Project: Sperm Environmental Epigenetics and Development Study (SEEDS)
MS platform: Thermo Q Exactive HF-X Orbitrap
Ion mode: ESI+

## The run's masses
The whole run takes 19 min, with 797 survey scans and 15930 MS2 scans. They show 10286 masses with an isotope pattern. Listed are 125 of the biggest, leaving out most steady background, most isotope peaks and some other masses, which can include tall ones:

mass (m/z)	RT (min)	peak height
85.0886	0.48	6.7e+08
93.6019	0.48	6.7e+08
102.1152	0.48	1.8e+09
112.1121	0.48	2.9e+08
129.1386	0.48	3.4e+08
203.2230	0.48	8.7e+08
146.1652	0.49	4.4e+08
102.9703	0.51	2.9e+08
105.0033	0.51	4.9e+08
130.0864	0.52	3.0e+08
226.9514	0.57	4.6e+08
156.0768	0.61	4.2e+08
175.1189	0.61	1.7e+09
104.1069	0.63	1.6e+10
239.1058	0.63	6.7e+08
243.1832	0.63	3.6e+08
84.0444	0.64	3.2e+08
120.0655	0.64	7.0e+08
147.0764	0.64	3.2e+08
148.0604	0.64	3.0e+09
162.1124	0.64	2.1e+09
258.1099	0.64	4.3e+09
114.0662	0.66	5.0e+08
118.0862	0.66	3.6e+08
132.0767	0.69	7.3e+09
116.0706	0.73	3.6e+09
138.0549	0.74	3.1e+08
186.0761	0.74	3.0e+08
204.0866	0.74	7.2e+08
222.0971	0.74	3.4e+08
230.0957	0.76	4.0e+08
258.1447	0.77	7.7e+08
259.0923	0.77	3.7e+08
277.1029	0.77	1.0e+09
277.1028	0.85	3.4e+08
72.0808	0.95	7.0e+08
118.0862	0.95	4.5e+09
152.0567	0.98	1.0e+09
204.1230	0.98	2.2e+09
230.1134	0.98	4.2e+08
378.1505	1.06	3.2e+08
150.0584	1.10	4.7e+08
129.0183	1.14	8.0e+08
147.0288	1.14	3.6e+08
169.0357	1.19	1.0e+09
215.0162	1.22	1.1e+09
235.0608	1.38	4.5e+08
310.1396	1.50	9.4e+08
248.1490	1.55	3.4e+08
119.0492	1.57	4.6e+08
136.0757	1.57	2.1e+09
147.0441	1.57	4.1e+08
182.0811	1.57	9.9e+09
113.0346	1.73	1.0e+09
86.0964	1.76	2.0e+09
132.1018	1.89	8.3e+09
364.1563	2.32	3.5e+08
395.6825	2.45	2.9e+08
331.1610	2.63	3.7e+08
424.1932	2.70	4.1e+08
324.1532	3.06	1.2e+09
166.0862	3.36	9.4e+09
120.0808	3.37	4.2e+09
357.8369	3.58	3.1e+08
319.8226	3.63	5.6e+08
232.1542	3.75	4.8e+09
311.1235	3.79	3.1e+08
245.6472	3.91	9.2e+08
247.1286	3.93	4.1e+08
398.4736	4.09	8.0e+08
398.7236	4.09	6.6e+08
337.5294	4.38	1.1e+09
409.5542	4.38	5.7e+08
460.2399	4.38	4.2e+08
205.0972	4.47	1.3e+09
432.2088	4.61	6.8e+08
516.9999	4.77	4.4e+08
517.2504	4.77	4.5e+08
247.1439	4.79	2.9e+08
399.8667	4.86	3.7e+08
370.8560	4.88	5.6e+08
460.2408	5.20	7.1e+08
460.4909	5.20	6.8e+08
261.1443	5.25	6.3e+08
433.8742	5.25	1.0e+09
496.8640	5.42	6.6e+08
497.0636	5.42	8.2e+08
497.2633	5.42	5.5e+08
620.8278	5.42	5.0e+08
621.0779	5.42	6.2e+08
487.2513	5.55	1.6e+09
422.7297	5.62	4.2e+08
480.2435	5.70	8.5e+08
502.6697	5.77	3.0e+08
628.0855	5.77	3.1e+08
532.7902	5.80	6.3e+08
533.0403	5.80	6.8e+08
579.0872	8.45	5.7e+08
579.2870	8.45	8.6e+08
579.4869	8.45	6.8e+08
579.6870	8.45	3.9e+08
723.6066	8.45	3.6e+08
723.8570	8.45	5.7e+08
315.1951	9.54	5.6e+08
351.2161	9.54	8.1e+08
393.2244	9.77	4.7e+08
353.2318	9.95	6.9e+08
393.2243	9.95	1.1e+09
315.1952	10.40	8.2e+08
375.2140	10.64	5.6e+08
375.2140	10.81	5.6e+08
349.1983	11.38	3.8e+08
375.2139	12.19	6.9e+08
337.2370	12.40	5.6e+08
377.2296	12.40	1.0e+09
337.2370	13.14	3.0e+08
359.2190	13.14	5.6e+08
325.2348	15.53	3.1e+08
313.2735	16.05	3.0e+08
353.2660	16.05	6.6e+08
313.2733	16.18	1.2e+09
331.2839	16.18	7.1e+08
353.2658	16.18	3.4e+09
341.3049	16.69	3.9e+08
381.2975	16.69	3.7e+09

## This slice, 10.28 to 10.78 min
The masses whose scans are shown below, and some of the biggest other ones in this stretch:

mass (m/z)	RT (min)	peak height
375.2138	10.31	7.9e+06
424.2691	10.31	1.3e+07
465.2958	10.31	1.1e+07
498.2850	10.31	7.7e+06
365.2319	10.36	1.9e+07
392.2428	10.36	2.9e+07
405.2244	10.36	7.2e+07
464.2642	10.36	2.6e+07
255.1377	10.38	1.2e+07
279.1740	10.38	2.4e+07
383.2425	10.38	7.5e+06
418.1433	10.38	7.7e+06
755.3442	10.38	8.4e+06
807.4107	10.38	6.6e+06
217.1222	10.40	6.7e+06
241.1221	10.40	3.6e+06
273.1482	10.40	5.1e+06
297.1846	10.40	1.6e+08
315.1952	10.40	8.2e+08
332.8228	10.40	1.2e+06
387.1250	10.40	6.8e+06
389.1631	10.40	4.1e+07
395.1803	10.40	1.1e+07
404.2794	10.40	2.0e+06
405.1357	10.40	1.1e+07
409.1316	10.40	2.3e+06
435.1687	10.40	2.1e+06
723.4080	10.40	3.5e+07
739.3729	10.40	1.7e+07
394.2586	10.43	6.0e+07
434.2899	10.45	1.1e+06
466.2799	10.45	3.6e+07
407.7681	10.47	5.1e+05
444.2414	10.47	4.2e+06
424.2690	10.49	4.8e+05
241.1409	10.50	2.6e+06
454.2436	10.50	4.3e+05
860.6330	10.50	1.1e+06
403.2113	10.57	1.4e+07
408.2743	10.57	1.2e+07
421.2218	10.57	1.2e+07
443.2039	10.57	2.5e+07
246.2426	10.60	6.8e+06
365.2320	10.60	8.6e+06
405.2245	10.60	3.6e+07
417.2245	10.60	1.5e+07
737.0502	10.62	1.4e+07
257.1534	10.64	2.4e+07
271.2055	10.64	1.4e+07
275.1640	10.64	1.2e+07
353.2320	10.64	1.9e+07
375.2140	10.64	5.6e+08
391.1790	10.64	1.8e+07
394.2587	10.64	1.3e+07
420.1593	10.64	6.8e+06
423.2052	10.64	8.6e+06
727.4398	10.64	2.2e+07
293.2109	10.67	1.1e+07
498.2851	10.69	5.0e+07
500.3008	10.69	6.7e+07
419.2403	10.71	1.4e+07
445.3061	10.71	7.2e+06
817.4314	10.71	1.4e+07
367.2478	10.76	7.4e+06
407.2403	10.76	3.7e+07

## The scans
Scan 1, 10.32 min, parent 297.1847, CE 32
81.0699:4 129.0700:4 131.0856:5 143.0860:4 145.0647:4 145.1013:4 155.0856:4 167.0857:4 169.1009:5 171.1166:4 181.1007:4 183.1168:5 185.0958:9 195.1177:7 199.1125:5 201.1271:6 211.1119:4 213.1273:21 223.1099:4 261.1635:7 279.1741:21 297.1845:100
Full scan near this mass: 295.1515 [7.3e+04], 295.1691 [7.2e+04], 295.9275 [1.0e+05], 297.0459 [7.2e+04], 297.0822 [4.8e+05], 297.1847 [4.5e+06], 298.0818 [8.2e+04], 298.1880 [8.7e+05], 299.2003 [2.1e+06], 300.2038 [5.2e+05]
The ion is C20H25O2+. Estimated probability 1.00.
Annotated peaks:
  297.1845 = C20H25O2+ precursor
  279.1741 = C20H23O+ (loss of H2O)
  261.1635 = C20H21+ (loss of 2 H2O)
  213.1273 = C15H17O+ (loss of C5H8O)
  211.1119 = C15H15O+ (loss of C5H10O)
  201.1271 = C14H17O+ (loss of C6H8O)
  199.1125 = C14H15O+ (loss of C6H10O)
  195.1177 = C15H15+
  185.0958 = C13H13O+
  183.1168 = C14H15+
  181.1007 = C14H13+
  171.1166 = C13H15+
  169.1009 = C13H13+
  167.0857 = C13H11+
  155.0856 = C12H11+
  145.1013 = C11H13+
  145.0647 = C10H9O+
  143.0860 = C11H11+
  131.0856 = C10H11+
  129.0700 = C10H9+
  81.0699 = C6H9+

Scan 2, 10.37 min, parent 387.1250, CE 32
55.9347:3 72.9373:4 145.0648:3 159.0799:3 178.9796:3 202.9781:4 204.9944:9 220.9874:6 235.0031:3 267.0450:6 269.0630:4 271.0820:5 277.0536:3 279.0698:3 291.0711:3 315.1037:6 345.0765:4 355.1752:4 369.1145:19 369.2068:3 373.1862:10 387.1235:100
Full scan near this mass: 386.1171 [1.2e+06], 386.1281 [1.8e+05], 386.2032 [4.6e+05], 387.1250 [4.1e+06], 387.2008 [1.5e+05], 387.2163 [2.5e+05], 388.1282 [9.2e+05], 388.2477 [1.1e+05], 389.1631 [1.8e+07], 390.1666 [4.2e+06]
Losses from the precursor: H2O to 369.1145.

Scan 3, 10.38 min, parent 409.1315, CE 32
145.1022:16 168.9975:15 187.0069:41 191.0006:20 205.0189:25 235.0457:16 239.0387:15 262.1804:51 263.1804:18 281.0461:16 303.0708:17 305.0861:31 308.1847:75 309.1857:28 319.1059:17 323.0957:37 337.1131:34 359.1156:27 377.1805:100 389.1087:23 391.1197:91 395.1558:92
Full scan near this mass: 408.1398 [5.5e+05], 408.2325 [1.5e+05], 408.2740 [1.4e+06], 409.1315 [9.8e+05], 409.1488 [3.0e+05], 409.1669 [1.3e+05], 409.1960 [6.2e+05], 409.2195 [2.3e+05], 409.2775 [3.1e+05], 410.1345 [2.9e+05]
Likely calcium adduct ion: CaC14H29N2O7S+. Estimated probability 0.55. The spectrum may be mixed.

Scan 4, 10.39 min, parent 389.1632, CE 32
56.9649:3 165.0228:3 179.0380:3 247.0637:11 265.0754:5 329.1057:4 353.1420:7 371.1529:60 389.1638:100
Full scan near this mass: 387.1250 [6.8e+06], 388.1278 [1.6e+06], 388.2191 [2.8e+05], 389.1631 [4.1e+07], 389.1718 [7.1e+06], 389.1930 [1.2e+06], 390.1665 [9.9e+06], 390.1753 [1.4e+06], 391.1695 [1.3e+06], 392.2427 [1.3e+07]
Likely metal adduct ion. Estimated probability 0.52.

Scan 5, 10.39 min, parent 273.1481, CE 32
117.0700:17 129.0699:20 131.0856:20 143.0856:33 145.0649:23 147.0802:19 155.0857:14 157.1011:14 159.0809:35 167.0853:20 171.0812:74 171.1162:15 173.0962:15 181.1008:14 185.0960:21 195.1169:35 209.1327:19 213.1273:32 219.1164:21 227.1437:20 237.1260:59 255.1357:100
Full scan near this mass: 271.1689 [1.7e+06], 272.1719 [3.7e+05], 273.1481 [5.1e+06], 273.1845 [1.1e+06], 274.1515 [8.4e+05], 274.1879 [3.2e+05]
Losses from the precursor: CH2O2 to 227.1437, 3 H2O to 219.1164, C2H4O2 to 213.1273, CH2O2 + H2O to 209.1327. Low-mass fragments fit 157.1011 C12H13+, 155.0857 C12H11+, 143.0856 C11H11+, 131.0856 C10H11+, 129.0699 C10H9+, 117.0700 C9H9+.

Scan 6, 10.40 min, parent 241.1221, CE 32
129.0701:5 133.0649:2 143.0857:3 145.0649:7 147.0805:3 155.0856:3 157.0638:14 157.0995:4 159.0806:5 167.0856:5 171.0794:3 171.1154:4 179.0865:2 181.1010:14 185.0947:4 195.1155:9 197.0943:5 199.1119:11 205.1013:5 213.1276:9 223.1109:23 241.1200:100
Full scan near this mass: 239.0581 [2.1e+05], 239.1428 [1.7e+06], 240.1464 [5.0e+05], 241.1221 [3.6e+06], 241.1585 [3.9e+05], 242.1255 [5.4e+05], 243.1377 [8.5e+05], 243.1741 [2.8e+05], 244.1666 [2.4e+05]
Losses from the precursor: H2O to 223.1109, CO to 213.1276, C2H2O to 199.1119, C2H4O2 to 181.1010. Low-mass fragments fit 155.0856 C12H11+, 143.0857 C11H11+, 129.0701 C10H9+.

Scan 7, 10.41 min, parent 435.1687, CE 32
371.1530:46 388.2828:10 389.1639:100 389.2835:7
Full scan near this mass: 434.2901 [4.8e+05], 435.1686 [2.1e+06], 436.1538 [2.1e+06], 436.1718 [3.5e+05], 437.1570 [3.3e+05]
Losses from the precursor: CH2O2 to 389.1639, CH2O2 + H2O to 371.1530.

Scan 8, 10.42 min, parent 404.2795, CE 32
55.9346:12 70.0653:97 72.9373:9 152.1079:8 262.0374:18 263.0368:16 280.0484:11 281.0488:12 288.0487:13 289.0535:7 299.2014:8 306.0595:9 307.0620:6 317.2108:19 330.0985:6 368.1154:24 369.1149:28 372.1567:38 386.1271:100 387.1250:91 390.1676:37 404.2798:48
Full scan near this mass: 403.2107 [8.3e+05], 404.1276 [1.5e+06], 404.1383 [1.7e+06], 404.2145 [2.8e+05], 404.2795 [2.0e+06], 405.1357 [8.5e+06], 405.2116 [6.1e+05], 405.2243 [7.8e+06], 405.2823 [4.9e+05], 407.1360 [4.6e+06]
Best ion formula, uncertain: C24H38NO4+. Another ion of the same compound would help confirm this. Much of the strong signal is not assigned to this ion. The spectrum may be mixed.

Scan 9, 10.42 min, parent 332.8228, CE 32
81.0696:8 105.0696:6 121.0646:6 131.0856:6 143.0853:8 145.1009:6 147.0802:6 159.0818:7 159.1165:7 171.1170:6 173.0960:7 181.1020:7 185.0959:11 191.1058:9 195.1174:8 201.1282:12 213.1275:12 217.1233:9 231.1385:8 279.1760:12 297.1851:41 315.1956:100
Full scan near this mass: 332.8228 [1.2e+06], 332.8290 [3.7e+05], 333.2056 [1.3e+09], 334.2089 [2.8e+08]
Low-mass fragments fit 131.0856 C10H11+, 121.0646 C8H9O+, 105.0696 C8H9+, 81.0696 C6H9+. The spectrum may be mixed.

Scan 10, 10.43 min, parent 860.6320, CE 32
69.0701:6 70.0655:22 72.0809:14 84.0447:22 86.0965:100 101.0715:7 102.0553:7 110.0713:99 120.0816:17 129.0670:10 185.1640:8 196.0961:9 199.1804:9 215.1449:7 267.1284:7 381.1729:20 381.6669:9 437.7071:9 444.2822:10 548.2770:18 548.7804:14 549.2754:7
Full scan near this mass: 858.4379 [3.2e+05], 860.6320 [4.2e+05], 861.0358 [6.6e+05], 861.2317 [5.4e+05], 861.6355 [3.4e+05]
Low-mass fragments fit 110.0713 C5H8N3+, 102.0553 C4H8NO2+, 101.0715 C4H9N2O+, 86.0965 C5H12N+, 84.0447 C4H6NO+, 72.0809 C4H10N+, 70.0655 C4H8N+, 69.0701 C5H9+. The spectrum may be mixed.

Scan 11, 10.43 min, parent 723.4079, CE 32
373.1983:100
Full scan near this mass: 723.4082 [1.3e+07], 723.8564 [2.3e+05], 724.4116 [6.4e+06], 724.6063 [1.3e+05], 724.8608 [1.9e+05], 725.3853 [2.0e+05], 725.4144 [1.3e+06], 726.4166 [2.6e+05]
Best ion formula, uncertain: C40H60NaO10+. Estimated probability 0.71.
Annotated peaks:
  373.1983 = C20H30NaO5+

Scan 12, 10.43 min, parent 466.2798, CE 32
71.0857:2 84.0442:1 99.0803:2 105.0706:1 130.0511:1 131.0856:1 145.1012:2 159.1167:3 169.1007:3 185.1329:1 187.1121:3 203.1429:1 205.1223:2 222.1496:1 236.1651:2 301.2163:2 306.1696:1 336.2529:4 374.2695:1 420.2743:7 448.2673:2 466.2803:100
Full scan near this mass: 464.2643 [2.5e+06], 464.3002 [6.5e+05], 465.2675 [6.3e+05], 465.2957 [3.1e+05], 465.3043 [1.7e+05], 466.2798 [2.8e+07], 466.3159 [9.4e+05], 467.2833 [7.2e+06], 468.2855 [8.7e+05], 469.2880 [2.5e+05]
The ion is C25H40NO7+. Estimated probability 0.98.
Annotated peaks:
  466.2803 = C25H40NO7+ precursor
  420.2743 = C24H38NO5+ (loss of CH2O2)
  374.2695 = C23H36NO3+ (loss of C2H4O4)
  336.2529 = C20H34NO3+
  306.1696 = C17H24NO4+
  301.2163 = C20H29O2+
  236.1651 = C14H22NO2+
  222.1496 = C13H20NO2+
  205.1223 = C13H17O2+
  203.1429 = C14H19O+
  187.1121 = C13H15O+
  185.1329 = C14H17+
  169.1007 = C13H13+
  159.1167 = C12H15+
  145.1012 = C11H13+
  131.0856 = C10H11+
  105.0706 = C8H9+
  99.0803 = C6H11O+
  84.0442 = C4H6NO+
  71.0857 = C5H11+

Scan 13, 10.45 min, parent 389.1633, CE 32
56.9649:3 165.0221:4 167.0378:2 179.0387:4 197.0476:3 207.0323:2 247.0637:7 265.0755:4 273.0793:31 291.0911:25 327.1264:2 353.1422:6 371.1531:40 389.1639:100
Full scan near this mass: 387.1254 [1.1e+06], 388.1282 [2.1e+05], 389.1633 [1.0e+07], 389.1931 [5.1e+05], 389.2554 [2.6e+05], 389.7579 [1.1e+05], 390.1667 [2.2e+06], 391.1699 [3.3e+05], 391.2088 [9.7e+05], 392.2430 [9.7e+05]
Likely metal adduct ion. Estimated probability 0.53.

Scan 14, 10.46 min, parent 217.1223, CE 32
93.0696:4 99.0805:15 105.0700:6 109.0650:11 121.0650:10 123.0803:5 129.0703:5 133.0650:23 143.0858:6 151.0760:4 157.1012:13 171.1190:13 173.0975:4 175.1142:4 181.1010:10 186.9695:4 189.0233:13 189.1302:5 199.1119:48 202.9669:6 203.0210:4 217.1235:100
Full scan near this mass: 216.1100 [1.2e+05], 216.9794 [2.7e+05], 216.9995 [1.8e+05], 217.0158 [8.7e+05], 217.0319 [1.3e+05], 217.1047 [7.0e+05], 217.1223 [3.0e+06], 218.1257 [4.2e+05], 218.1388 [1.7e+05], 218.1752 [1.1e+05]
The ion is C14H17O2+. Estimated probability 1.00.
Annotated peaks:
  217.1235 = C14H17O2+ precursor
  199.1119 = C14H15O+ (loss of H2O)
  181.1010 = C14H13+ (loss of 2 H2O)
  157.1012 = C12H13+ (loss of C2H4O2)
  151.0760 = C9H11O2+ (loss of C5H6)
  143.0858 = C11H11+ (loss of C3H6O2)
  133.0650 = C9H9O+ (loss of C5H8O)
  129.0703 = C10H9+ (loss of C4H8O2)
  123.0803 = C8H11O+ (loss of C6H6O)
  121.0650 = C8H9O+ (loss of C6H8O)
  109.0650 = C7H9O+
  105.0700 = C8H9+
  99.0805 = C6H11O+
  93.0696 = C7H9+

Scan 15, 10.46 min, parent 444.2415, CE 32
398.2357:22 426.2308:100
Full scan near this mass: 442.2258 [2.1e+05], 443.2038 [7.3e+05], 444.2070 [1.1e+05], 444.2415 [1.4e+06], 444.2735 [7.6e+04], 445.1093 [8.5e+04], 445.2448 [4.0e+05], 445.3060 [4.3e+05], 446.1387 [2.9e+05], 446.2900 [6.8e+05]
The ion is C22H38NO6S+. Estimated probability 0.96.
Annotated peaks:
  426.2308 = C22H36NO5S+ (loss of H2O)
  398.2357 = C21H36NO4S+ (loss of CH2O2)

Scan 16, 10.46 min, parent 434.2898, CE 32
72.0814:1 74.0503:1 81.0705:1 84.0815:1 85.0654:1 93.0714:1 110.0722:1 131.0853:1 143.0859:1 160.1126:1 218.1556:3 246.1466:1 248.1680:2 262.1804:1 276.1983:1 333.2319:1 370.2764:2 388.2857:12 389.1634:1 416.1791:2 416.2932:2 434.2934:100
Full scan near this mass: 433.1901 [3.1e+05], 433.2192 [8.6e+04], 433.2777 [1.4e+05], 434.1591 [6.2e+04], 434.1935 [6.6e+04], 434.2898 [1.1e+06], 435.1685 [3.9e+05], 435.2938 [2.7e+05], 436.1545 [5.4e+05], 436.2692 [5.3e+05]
Losses from the precursor: CH2O2 to 388.2857. Ranked ion formulas (unconfirmed): C25H40NO5+ 0.78. Assuming C25H40NO5+: fragment formulas: 388.2857 C24H38NO3+, 262.1804 C16H24NO2+, 160.1126 C11H14N+, 143.0859 C11H11+, 131.0853 C10H11+, 85.0654 C5H9O+, 84.0815 C5H10N+, 81.0705 C6H9+, 72.0814 C4H10N+.

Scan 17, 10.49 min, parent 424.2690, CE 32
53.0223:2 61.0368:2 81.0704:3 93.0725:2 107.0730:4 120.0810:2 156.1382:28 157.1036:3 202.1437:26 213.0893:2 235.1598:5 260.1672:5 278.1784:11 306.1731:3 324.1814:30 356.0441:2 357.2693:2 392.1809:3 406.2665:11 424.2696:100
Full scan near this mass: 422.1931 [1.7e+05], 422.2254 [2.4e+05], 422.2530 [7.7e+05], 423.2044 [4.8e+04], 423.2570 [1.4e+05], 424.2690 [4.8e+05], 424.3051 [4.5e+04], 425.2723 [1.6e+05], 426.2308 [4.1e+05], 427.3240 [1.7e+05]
The ion is C23H38NO6+. This scan alone may not settle the call. Estimated probability 0.97.
Annotated peaks:
  424.2696 = C23H38NO6+ precursor
  324.1814 = C17H26NO5+
  202.1437 = C10H20NO3+
  156.1382 = C9H18NO+
  120.0810 = C8H10N+
  107.0730 = C7H9N+•
  81.0704 = C6H9+

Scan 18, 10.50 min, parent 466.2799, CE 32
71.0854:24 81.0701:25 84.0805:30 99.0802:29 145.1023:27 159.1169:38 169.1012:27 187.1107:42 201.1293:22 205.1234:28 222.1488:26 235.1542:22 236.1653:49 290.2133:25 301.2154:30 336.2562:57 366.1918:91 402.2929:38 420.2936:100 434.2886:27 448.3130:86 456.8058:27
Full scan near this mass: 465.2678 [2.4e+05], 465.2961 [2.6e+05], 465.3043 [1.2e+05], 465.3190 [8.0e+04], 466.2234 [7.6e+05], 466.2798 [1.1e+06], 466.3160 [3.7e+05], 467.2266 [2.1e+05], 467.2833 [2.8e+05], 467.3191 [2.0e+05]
Best ion formula, uncertain: C25H40NO7+. Estimated probability 0.54. The spectrum may be mixed.
Annotated peaks:
  366.1918 = C19H28NO6+
  301.2154 = C20H29O2+
  236.1653 = C14H22NO2+
  235.1542 = C11H23O5+
  222.1488 = C13H20NO2+
  205.1234 = C13H17O2+
  169.1012 = C13H13+
  159.1169 = C12H15+
  145.1023 = C11H13+
  99.0802 = C6H11O+
  84.0805 = C5H10N+
  81.0701 = C6H9+
  71.0854 = C5H11+

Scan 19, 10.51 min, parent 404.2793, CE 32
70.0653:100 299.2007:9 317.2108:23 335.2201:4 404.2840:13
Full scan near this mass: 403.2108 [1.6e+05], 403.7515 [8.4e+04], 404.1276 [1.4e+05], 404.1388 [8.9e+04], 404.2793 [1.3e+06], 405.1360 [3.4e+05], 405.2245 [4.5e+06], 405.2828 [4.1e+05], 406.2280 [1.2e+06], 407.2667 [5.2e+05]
Ranked ion formulas (unconfirmed): C24H38NO4+ 0.82. Assuming C24H38NO4+: peaks explained: 317.2108 C20H29O3+, 299.2007 C20H27O2+, 70.0653 C4H8N+.

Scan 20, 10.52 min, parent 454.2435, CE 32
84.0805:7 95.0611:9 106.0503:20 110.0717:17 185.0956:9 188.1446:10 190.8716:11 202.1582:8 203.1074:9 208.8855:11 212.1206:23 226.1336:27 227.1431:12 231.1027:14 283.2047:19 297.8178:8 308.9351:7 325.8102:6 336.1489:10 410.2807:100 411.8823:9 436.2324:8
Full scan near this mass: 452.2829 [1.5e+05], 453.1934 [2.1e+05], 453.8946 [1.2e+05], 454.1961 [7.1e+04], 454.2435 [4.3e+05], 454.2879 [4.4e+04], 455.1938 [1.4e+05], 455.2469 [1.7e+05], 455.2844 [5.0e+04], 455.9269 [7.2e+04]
Best ion formula, uncertain: C23H36NO8+.

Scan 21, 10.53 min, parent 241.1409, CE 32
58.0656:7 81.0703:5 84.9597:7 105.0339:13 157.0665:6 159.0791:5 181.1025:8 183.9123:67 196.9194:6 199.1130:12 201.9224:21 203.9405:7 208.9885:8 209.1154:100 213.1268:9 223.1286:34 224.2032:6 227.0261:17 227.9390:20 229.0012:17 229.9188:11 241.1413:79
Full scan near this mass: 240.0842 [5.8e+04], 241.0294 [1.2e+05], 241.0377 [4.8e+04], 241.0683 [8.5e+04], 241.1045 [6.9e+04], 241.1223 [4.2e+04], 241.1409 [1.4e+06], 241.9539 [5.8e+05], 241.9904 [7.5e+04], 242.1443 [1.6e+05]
Best ion formula, uncertain: C17H19O+. What was isolated is the M+2 isotope of that ion.

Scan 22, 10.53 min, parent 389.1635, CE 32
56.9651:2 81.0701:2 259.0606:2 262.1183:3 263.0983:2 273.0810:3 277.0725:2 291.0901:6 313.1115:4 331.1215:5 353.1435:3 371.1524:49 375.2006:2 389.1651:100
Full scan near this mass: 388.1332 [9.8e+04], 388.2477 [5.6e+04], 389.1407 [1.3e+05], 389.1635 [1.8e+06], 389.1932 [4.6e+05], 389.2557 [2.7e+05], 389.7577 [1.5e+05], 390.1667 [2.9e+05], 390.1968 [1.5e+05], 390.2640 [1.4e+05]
Likely metal adduct ion. Estimated probability 0.52.

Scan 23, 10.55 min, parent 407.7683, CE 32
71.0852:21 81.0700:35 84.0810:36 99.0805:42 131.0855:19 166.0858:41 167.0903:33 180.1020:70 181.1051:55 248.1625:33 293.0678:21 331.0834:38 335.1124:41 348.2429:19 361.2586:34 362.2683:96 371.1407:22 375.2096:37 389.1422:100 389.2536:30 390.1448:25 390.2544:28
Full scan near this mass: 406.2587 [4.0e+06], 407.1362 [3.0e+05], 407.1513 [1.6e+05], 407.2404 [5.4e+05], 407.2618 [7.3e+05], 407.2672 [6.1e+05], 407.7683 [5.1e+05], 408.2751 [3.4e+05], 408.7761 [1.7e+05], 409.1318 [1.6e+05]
Low-mass fragments fit 131.0855 C10H11+, 99.0805 C6H11O+, 84.0810 C5H10N+, 81.0700 C6H9+, 71.0852 C5H11+. The spectrum may be mixed.

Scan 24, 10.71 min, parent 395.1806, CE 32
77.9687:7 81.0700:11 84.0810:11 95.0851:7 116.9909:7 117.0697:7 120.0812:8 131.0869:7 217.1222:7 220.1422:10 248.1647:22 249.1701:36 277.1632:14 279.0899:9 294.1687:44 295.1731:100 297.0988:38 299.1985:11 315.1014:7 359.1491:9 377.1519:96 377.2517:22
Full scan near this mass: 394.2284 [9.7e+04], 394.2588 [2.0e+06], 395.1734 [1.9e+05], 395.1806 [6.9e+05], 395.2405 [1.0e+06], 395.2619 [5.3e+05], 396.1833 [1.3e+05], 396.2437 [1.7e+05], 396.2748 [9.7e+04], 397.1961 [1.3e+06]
Low-mass fragments fit 120.0812 C8H10N+, 117.0697 C9H9+, 95.0851 C7H11+, 84.0810 C5H10N+, 81.0700 C6H9+. The spectrum may be mixed.

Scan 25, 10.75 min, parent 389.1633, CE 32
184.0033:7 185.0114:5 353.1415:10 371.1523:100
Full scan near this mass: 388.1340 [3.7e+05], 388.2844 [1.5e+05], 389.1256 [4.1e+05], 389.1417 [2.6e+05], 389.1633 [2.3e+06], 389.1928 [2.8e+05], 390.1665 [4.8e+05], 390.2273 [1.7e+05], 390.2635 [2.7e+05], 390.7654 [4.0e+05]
Likely metal adduct ion. Estimated probability 0.52.

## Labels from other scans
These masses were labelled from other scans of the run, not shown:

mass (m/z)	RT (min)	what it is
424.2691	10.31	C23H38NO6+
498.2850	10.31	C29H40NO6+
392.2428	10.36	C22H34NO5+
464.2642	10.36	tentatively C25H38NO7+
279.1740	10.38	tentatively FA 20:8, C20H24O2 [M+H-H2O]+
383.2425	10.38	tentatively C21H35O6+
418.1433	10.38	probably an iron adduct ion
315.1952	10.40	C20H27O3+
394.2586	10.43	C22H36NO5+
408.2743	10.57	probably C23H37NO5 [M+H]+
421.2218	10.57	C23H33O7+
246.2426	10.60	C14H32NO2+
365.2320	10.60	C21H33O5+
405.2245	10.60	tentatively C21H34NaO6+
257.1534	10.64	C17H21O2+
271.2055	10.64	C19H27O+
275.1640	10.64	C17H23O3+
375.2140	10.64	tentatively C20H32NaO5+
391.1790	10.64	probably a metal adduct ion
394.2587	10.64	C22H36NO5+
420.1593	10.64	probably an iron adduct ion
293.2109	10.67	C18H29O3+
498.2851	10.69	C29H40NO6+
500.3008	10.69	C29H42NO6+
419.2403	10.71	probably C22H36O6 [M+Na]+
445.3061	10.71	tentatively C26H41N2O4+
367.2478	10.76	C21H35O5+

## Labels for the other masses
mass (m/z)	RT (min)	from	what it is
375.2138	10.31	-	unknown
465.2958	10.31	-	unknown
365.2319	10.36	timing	probably [M+H-H2O]+ of the molecule that gives 383.2425 (tentatively C21H34O6)
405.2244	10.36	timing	probably [M+Na]+ of the molecule that gives 383.2425 (tentatively C21H34O6)
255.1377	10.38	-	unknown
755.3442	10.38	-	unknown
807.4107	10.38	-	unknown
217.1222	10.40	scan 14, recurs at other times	C14H17O2+ (perhaps background, or a peak's tail)
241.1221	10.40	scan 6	unknown
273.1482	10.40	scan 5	unknown
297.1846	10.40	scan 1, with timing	probably [M+H]+ of the molecule that gives 279.1740 (tentatively FA 20:8)
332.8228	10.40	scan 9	unknown
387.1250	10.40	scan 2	unknown
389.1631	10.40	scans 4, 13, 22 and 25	probably a metal adduct ion
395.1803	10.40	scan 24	unknown
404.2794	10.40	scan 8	tentatively C24H38NO4+ (the spectrum may be mixed)
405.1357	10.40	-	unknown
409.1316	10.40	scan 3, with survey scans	probably an isotope peak of 407.1360
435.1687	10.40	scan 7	unknown
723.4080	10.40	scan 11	tentatively C40H60NaO10+
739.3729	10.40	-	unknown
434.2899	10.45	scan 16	unknown
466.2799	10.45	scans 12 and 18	C25H40NO7+
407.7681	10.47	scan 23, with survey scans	probably an isotope peak of 407.2666
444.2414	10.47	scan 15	C22H38NO6S+
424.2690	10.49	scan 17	probably C23H38NO6+
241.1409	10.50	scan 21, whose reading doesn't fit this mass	unknown
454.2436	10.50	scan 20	tentatively C23H36NO8+
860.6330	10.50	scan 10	unknown
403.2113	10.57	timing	probably [M+H-H2O]+ of the molecule that gives 421.2218 (C23H32O7)
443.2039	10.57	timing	probably [M+Na]+ of the molecule that gives 421.2218 (C23H32O7)
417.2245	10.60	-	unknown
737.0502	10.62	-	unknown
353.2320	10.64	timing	probably [M+H]+ of the molecule that gives 375.2140 (tentatively C20H32O5)
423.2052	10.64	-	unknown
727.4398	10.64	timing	probably [2M+Na]+ of the molecule that gives 375.2140 (tentatively C20H32O5)
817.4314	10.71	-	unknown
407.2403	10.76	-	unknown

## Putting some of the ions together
- At 10.38 min, 2 masses probably come from one molecule, tentatively FA 20:8 (C20H24O2): 279.1740 [M+H-H2O]+ and 297.1846 [M+H]+.
- At 10.38 min, 3 masses probably come from one molecule, C21H34O6: 383.2425 [M+H]+, 405.2244 [M+Na]+ and 365.2319 [M+H-H2O]+.
- At 10.57 min, 3 masses probably come from one molecule, C23H32O7: 421.2218 [M+H]+, 443.2039 [M+Na]+ and 403.2113 [M+H-H2O]+.
- At 10.64 min, 3 masses probably come from one molecule, C20H32O5: 375.2140 [M+Na]+, 353.2320 [M+H]+ and 727.4398 [2M+Na]+.